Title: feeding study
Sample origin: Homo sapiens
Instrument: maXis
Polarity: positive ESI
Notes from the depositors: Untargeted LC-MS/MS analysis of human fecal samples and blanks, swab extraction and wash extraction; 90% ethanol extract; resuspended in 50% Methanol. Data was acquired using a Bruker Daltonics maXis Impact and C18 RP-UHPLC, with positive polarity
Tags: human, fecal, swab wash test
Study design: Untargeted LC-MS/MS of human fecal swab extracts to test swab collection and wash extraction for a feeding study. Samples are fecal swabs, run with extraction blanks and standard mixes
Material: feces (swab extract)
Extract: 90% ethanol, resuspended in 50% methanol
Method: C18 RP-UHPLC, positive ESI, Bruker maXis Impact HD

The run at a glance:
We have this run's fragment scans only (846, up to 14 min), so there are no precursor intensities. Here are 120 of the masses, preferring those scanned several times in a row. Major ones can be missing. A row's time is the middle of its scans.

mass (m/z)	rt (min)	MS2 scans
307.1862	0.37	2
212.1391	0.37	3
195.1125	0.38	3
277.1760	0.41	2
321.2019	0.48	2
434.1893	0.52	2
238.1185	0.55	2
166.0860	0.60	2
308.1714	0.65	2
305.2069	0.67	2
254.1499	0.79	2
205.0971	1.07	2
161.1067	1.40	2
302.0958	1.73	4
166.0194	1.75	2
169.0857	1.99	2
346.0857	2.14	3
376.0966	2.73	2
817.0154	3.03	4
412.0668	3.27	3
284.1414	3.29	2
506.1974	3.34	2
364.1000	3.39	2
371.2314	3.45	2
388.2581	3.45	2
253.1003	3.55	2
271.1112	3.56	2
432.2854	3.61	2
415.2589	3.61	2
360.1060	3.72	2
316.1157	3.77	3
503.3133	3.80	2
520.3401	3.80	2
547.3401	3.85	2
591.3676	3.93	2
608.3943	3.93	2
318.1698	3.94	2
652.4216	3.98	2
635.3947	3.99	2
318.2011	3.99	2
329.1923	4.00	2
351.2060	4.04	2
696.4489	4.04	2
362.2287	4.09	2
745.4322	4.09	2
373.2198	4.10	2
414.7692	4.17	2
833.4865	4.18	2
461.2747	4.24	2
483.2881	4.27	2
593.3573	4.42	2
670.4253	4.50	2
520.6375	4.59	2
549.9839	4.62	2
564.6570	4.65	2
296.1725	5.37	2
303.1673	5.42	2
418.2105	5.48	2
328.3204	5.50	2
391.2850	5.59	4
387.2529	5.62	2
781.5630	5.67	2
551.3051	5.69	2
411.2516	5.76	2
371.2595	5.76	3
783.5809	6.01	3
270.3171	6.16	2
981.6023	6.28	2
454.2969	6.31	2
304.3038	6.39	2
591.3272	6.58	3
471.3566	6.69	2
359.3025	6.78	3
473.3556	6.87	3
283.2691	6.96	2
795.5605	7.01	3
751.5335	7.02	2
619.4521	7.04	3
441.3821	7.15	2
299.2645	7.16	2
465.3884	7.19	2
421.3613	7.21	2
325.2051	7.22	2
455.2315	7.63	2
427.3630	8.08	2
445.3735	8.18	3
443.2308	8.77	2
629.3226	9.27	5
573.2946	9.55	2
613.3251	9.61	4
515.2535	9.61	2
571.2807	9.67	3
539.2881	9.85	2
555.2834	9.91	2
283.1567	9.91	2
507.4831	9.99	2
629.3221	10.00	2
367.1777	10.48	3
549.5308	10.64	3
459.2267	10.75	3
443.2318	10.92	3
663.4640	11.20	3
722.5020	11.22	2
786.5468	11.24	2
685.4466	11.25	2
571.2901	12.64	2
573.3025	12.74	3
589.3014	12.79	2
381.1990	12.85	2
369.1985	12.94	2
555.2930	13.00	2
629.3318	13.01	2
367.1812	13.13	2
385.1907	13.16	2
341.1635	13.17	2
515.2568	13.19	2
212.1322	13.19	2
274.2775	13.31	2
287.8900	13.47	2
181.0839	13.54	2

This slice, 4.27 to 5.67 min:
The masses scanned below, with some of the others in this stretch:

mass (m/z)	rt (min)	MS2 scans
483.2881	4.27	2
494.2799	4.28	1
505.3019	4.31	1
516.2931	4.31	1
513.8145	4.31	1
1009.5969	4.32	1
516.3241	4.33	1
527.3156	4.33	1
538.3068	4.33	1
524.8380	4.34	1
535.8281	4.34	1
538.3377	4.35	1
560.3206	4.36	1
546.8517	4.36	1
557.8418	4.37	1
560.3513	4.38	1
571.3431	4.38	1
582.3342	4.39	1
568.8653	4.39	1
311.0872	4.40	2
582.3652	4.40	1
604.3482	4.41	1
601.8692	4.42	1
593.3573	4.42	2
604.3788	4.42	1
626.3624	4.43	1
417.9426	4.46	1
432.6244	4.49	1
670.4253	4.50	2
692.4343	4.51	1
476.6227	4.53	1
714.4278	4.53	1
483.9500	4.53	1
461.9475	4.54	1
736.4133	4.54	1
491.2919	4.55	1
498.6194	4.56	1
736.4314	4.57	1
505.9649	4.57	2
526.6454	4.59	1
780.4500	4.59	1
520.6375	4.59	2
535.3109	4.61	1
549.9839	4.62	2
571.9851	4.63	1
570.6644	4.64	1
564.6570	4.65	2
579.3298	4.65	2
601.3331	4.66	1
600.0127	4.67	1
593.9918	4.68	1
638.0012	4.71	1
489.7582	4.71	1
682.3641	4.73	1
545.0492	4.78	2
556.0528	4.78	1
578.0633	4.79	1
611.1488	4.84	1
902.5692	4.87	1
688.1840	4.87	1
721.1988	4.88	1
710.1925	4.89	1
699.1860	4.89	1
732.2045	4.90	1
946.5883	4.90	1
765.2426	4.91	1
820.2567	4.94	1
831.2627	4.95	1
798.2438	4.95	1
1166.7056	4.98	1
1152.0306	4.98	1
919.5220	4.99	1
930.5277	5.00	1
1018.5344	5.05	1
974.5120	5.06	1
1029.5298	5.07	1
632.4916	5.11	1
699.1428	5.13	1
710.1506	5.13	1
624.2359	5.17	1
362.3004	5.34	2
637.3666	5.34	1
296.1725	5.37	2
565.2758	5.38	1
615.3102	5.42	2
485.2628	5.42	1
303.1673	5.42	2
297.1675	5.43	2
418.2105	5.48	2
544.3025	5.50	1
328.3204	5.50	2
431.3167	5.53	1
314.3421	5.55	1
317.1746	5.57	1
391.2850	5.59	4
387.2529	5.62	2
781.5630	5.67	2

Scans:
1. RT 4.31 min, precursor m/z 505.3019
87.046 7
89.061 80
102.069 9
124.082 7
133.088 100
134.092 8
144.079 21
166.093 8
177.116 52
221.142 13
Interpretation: Low-mass fragments fit 89.061 C4H9O2+, 87.046 C4H7O2+. Possible markers: 89.061 (polyethylene glycol unit).

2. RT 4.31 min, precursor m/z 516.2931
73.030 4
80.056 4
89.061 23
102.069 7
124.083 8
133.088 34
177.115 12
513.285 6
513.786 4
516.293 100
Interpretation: Low-mass fragments fit 89.061 C4H9O2+, 73.030 C3H5O2+. Possible markers: 89.061 (polyethylene glycol unit).

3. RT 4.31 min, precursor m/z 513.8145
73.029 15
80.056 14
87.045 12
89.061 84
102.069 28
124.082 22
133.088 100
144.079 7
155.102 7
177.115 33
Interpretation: Low-mass fragments fit 89.061 C4H9O2+, 87.045 C4H7O2+, 73.029 C3H5O2+. Possible markers: 89.061 (polyethylene glycol unit).

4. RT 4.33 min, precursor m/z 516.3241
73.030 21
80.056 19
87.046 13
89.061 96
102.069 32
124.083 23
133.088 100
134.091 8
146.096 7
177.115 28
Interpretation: Low-mass fragments fit 89.061 C4H9O2+, 87.046 C4H7O2+, 73.030 C3H5O2+. Possible markers: 89.061 (polyethylene glycol unit).

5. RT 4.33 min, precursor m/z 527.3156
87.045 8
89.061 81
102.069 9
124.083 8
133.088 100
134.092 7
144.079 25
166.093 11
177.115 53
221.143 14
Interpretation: Low-mass fragments fit 89.061 C4H9O2+, 87.045 C4H7O2+. Possible markers: 89.061 (polyethylene glycol unit).

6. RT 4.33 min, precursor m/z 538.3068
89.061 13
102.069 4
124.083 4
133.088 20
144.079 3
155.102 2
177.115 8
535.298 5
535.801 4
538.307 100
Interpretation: Low-mass fragments fit 89.061 C4H9O2+. Possible markers: 89.061 (polyethylene glycol unit).

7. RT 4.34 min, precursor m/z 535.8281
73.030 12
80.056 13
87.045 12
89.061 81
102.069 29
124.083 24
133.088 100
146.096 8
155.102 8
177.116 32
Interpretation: Low-mass fragments fit 89.061 C4H9O2+, 87.045 C4H7O2+, 73.030 C3H5O2+. Possible markers: 89.061 (polyethylene glycol unit).

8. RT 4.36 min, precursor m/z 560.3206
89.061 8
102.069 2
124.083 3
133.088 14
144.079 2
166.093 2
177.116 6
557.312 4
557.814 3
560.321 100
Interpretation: Low-mass fragments fit 89.061 C4H9O2+. Possible markers: 89.061 (polyethylene glycol unit).

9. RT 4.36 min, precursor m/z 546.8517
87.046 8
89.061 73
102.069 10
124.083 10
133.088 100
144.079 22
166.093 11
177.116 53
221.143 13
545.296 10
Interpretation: Low-mass fragments fit 89.061 C4H9O2+, 87.046 C4H7O2+. Possible markers: 89.061 (polyethylene glycol unit).

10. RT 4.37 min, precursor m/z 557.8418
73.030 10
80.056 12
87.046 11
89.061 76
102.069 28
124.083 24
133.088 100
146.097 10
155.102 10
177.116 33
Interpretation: Low-mass fragments fit 89.061 C4H9O2+, 87.046 C4H7O2+, 73.030 C3H5O2+. Possible markers: 89.061 (polyethylene glycol unit).

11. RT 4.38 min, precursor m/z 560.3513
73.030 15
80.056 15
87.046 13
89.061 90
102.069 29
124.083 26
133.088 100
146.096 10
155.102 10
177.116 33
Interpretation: Low-mass fragments fit 89.061 C4H9O2+, 87.046 C4H7O2+, 73.030 C3H5O2+. Possible markers: 89.061 (polyethylene glycol unit).

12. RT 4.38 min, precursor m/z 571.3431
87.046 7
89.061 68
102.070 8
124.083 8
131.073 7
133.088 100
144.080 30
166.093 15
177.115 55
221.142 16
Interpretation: Low-mass fragments fit 89.061 C4H9O2+, 87.046 C4H7O2+. Possible markers: 89.061 (polyethylene glycol unit).

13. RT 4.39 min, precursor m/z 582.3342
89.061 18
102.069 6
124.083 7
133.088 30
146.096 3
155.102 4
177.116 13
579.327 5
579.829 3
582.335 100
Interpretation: Low-mass fragments fit 89.061 C4H9O2+. Possible markers: 89.061 (polyethylene glycol unit).

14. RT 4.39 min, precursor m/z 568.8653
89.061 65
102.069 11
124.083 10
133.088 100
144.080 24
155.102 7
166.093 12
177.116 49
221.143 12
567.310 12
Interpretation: Low-mass fragments fit 89.061 C4H9O2+. Possible markers: 89.061 (polyethylene glycol unit).

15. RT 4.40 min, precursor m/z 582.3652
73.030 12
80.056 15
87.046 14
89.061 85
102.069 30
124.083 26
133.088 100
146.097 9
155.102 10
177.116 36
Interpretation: Ion formula probably C31H52NO9+. This scan alone may not settle the call.

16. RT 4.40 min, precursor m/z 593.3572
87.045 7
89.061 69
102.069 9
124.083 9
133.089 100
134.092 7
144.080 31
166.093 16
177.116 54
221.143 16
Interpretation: Low-mass fragments fit 89.061 C4H9O2+, 87.045 C4H7O2+. Possible markers: 89.061 (polyethylene glycol unit).

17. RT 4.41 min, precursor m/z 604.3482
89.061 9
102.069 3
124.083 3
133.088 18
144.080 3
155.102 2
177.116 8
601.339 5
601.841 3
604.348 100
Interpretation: Ion formula probably C31H51NNaO9+. Another ion of the same compound would help confirm this.

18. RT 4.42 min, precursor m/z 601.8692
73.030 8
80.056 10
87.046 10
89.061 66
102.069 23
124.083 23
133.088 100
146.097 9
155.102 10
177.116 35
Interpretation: Low-mass fragments fit 89.061 C4H9O2+, 87.046 C4H7O2+, 73.030 C3H5O2+. Possible markers: 89.061 (polyethylene glycol unit).

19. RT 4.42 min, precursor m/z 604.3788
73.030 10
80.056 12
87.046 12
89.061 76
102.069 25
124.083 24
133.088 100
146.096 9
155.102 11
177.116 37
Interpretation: Low-mass fragments fit 89.061 C4H9O2+, 87.046 C4H7O2+, 73.030 C3H5O2+. Possible markers: 89.061 (polyethylene glycol unit).

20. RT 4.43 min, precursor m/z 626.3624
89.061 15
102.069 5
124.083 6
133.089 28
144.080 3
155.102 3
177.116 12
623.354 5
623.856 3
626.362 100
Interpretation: Low-mass fragments fit 89.061 C4H9O2+. Possible markers: 89.061 (polyethylene glycol unit).

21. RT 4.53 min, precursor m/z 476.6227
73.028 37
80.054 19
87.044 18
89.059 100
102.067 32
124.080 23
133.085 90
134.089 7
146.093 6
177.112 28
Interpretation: Low-mass fragments fit 89.059 C4H9O2+, 87.044 C4H7O2+, 73.028 C3H5O2+. Possible markers: 89.059 (polyethylene glycol unit).

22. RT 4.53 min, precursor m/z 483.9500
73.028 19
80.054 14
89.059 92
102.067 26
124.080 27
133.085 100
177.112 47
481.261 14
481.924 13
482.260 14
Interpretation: Low-mass fragments fit 89.059 C4H9O2+, 73.028 C3H5O2+. Possible markers: 89.059 (polyethylene glycol unit).

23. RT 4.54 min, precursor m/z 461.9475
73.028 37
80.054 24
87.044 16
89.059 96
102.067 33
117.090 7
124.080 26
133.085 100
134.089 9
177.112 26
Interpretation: Low-mass fragments fit 89.059 C4H9O2+, 87.044 C4H7O2+, 73.028 C3H5O2+. Possible markers: 89.059 (polyethylene glycol unit).

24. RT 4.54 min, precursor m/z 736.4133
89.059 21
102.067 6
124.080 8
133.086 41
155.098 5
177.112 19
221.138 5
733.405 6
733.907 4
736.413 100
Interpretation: Low-mass fragments fit 89.059 C4H9O2+. Possible markers: 89.059 (polyethylene glycol unit).

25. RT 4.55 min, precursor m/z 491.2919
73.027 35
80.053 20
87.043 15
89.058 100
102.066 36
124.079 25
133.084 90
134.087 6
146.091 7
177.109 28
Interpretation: Low-mass fragments fit 89.058 C4H9O2+, 87.043 C4H7O2+, 73.027 C3H5O2+. Possible markers: 89.058 (polyethylene glycol unit).

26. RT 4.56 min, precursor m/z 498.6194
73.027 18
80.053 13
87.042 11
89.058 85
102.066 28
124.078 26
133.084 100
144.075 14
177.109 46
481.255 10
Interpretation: Low-mass fragments fit 144.075 C5H10N3O2+, 89.058 C4H9O2+, 87.042 C4H7O2+, 73.027 C3H5O2+. Possible markers: 89.058 (polyethylene glycol unit).

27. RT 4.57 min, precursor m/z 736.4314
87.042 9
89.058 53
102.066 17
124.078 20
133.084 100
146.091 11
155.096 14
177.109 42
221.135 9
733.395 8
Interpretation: Low-mass fragments fit 89.058 C4H9O2+, 87.042 C4H7O2+. Possible markers: 89.058 (polyethylene glycol unit).

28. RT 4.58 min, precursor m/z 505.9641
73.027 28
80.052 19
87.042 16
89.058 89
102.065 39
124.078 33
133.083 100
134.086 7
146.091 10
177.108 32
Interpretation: Low-mass fragments fit 89.058 C4H9O2+, 87.042 C4H7O2+, 73.027 C3H5O2+. Possible markers: 89.058 (polyethylene glycol unit).

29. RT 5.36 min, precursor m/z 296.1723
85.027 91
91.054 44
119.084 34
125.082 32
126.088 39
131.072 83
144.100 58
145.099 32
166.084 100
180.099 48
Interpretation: No annotation.

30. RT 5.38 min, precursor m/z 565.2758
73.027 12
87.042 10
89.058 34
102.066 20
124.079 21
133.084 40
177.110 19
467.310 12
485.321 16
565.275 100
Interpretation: Losses from the precursor: SO3 to 485.321. Low-mass fragments fit 89.058 C4H9O2+, 87.042 C4H7O2+, 73.027 C3H5O2+. Possible markers: 89.058 (polyethylene glycol unit).

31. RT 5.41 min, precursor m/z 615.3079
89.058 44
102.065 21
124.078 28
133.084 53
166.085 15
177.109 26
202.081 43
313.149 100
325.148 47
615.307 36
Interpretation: C33H44N4NaO6+; most likely C33H44N4O6 as [M+Na]+. No structure assigned. This scan alone may not settle the call.
Candidates for C33H44N4O6 [M+Na]+, with the chance of each:
38% Urobilinogen, CCC1=C(C)C(Cc2[nH]c(Cc3[nH]c(CC4NC(=O)C(C)=C4CC)c(C)c3CCC(=O)O)c(CCC(=O)O)c2C)NC1=O
7% CCC1=C(C)C(Cc2[nH]c(Cc3[nH]c(CC4NC(=O)C(CC)=C4C)c(C)c3CCC(=O)O)c(CCC(=O)O)c2C)NC1=O
55% something else

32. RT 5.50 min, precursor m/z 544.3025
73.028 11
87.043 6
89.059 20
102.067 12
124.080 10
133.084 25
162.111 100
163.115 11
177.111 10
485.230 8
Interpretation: Low-mass fragments fit 89.059 C4H9O2+, 87.043 C4H7O2+, 73.028 C3H5O2+. Possible markers: 89.059 (polyethylene glycol unit).

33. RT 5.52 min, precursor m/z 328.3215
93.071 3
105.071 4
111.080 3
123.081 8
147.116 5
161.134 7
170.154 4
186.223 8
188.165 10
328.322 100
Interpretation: C20H42NO2+; most likely C20H42NO2 as [M]+. No structure assigned. This scan alone may not settle the call.
Candidates for C20H41NO2 [M]+, with the chance of each:
16% 8-[decyl(dimethyl)azaniumyl]octanoate, CCCCCCCCCC[N+](C)(C)CCCCCCCC(=O)[O-]
84% something else

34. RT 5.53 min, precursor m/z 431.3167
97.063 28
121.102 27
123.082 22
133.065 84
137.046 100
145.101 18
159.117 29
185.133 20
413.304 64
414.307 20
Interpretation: Losses from the precursor: H2O to 413.304. Peaks explained: 413.304 C27H41O3+, 133.065 C9H9O+. Ion formula probably C27H43O4+.

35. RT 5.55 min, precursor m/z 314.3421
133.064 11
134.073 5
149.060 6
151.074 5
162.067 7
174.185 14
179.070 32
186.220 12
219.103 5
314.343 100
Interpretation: Ion formula probably C20H44NO+. This scan alone may not settle the call.

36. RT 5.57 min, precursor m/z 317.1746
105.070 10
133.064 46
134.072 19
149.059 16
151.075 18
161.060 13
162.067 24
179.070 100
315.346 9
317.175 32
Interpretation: Fragments: 179.070 C10H11O3+, 151.075 C9H11O2+, 149.059 C9H9O2+, 133.064 C9H9O+. C19H25O4+; most likely C19H24O4 as [M+H]+. No structure assigned.

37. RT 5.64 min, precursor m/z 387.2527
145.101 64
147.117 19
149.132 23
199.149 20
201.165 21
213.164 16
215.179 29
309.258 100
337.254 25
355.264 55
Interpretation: Assigned product ions: 309.258 C23H33+, 145.101 C11H13+. Ion formula C24H35O4+; adduct and structure open. Likely class: Steroids and steroid derivatives.

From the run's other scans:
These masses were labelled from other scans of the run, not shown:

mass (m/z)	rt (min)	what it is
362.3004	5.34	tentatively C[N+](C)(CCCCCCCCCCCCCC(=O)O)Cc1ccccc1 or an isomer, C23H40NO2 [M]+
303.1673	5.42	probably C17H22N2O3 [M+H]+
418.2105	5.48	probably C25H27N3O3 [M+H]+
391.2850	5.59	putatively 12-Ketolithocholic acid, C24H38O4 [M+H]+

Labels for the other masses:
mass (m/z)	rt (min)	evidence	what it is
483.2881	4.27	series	likely an ethoxylated polymer, one of a series 44.026 Da apart in neutral mass
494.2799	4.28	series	likely an ethoxylated polymer, one of a series 44.026 Da apart in neutral mass
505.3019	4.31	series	likely an ethoxylated polymer, one of a series 44.026 Da apart in neutral mass
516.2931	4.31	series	likely an ethoxylated polymer, one of a series 44.026 Da apart in neutral mass
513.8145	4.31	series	likely an ethoxylated polymer, one of a series 44.026 Da apart in neutral mass
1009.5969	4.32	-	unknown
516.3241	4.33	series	likely an ethoxylated polymer, one of a series 44.026 Da apart in neutral mass
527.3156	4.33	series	likely an ethoxylated polymer, one of a series 44.026 Da apart in neutral mass
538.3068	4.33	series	likely an ethoxylated polymer, one of a series 44.026 Da apart in neutral mass
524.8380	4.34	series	likely an ethoxylated polymer, one of a series 44.026 Da apart in neutral mass
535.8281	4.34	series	likely an ethoxylated polymer, one of a series 44.026 Da apart in neutral mass
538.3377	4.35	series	likely an ethoxylated polymer, one of a series 44.026 Da apart in neutral mass
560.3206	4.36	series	likely an ethoxylated polymer, one of a series 44.026 Da apart in neutral mass
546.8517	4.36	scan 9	unknown
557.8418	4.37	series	likely an ethoxylated polymer, one of a series 44.026 Da apart in neutral mass
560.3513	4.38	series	likely an ethoxylated polymer, one of a series 44.026 Da apart in neutral mass
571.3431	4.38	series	likely an ethoxylated polymer, one of a series 44.026 Da apart in neutral mass
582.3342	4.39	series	likely an ethoxylated polymer, one of a series 44.026 Da apart in neutral mass
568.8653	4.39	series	likely an ethoxylated polymer, one of a series 44.026 Da apart in neutral mass
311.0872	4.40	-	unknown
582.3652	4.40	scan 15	tentatively C31H52NO9+, in a PEG-type series, so probably a contaminant
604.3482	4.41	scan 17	tentatively C31H51NNaO9+, in a PEG-type series, so probably a contaminant
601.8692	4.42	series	likely an ethoxylated polymer, one of a series 44.026 Da apart in neutral mass
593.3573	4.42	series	likely an ethoxylated polymer, one of a series 44.026 Da apart in neutral mass
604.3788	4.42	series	likely an ethoxylated polymer, one of a series 44.026 Da apart in neutral mass
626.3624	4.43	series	likely an ethoxylated polymer, one of a series 44.026 Da apart in neutral mass
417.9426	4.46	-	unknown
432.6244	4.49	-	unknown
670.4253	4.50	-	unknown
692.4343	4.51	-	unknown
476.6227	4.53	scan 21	unknown
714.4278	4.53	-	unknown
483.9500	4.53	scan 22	unknown
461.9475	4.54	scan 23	unknown
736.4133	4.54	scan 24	unknown
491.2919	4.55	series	likely an ethoxylated polymer, one of a series 44.026 Da apart in neutral mass
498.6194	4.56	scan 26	unknown
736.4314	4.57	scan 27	unknown
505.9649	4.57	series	likely an ethoxylated polymer, one of a series 44.026 Da apart in neutral mass
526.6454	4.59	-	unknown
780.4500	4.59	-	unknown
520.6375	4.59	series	likely an ethoxylated polymer, one of a series 44.026 Da apart in neutral mass
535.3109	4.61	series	likely an ethoxylated polymer, one of a series 44.026 Da apart in neutral mass
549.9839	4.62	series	likely an ethoxylated polymer, one of a series 44.026 Da apart in neutral mass
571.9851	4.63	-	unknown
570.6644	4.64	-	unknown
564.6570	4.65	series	likely an ethoxylated polymer, one of a series 44.026 Da apart in neutral mass
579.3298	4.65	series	likely an ethoxylated polymer, one of a series 44.026 Da apart in neutral mass
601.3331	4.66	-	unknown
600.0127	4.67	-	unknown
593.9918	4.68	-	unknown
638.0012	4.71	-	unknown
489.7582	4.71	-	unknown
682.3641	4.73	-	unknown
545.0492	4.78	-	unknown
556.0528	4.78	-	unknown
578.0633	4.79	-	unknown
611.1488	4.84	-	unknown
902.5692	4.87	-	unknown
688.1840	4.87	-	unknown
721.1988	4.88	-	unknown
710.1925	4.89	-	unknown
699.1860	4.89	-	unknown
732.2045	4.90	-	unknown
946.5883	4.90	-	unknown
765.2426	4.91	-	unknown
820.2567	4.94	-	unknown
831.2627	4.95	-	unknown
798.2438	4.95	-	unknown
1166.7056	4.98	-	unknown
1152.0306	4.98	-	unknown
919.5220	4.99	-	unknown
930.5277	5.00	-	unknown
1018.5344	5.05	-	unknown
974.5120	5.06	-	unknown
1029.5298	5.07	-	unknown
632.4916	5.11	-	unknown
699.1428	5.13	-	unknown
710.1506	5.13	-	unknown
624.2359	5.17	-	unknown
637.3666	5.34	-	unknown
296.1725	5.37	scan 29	unknown
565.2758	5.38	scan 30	unknown
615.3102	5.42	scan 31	probably C33H44N4O6 [M+Na]+
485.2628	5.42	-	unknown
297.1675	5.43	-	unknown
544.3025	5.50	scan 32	unknown
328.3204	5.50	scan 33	probably C20H42NO2 [M]+
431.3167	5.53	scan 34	tentatively C27H43O4+
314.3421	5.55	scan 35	tentatively C20H44NO+
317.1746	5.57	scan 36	probably C19H24O4 [M+H]+
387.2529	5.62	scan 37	C24H35O4+
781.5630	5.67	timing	probably [2M+H]+ of the molecule that gives 391.2850 (putatively 12-Ketolithocholic acid)

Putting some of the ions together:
- At 5.59 min, 2 masses probably come from one molecule, putatively 12-Ketolithocholic acid (C24H38O4): 391.2850 [M+H]+ and 781.5630 [2M+H]+.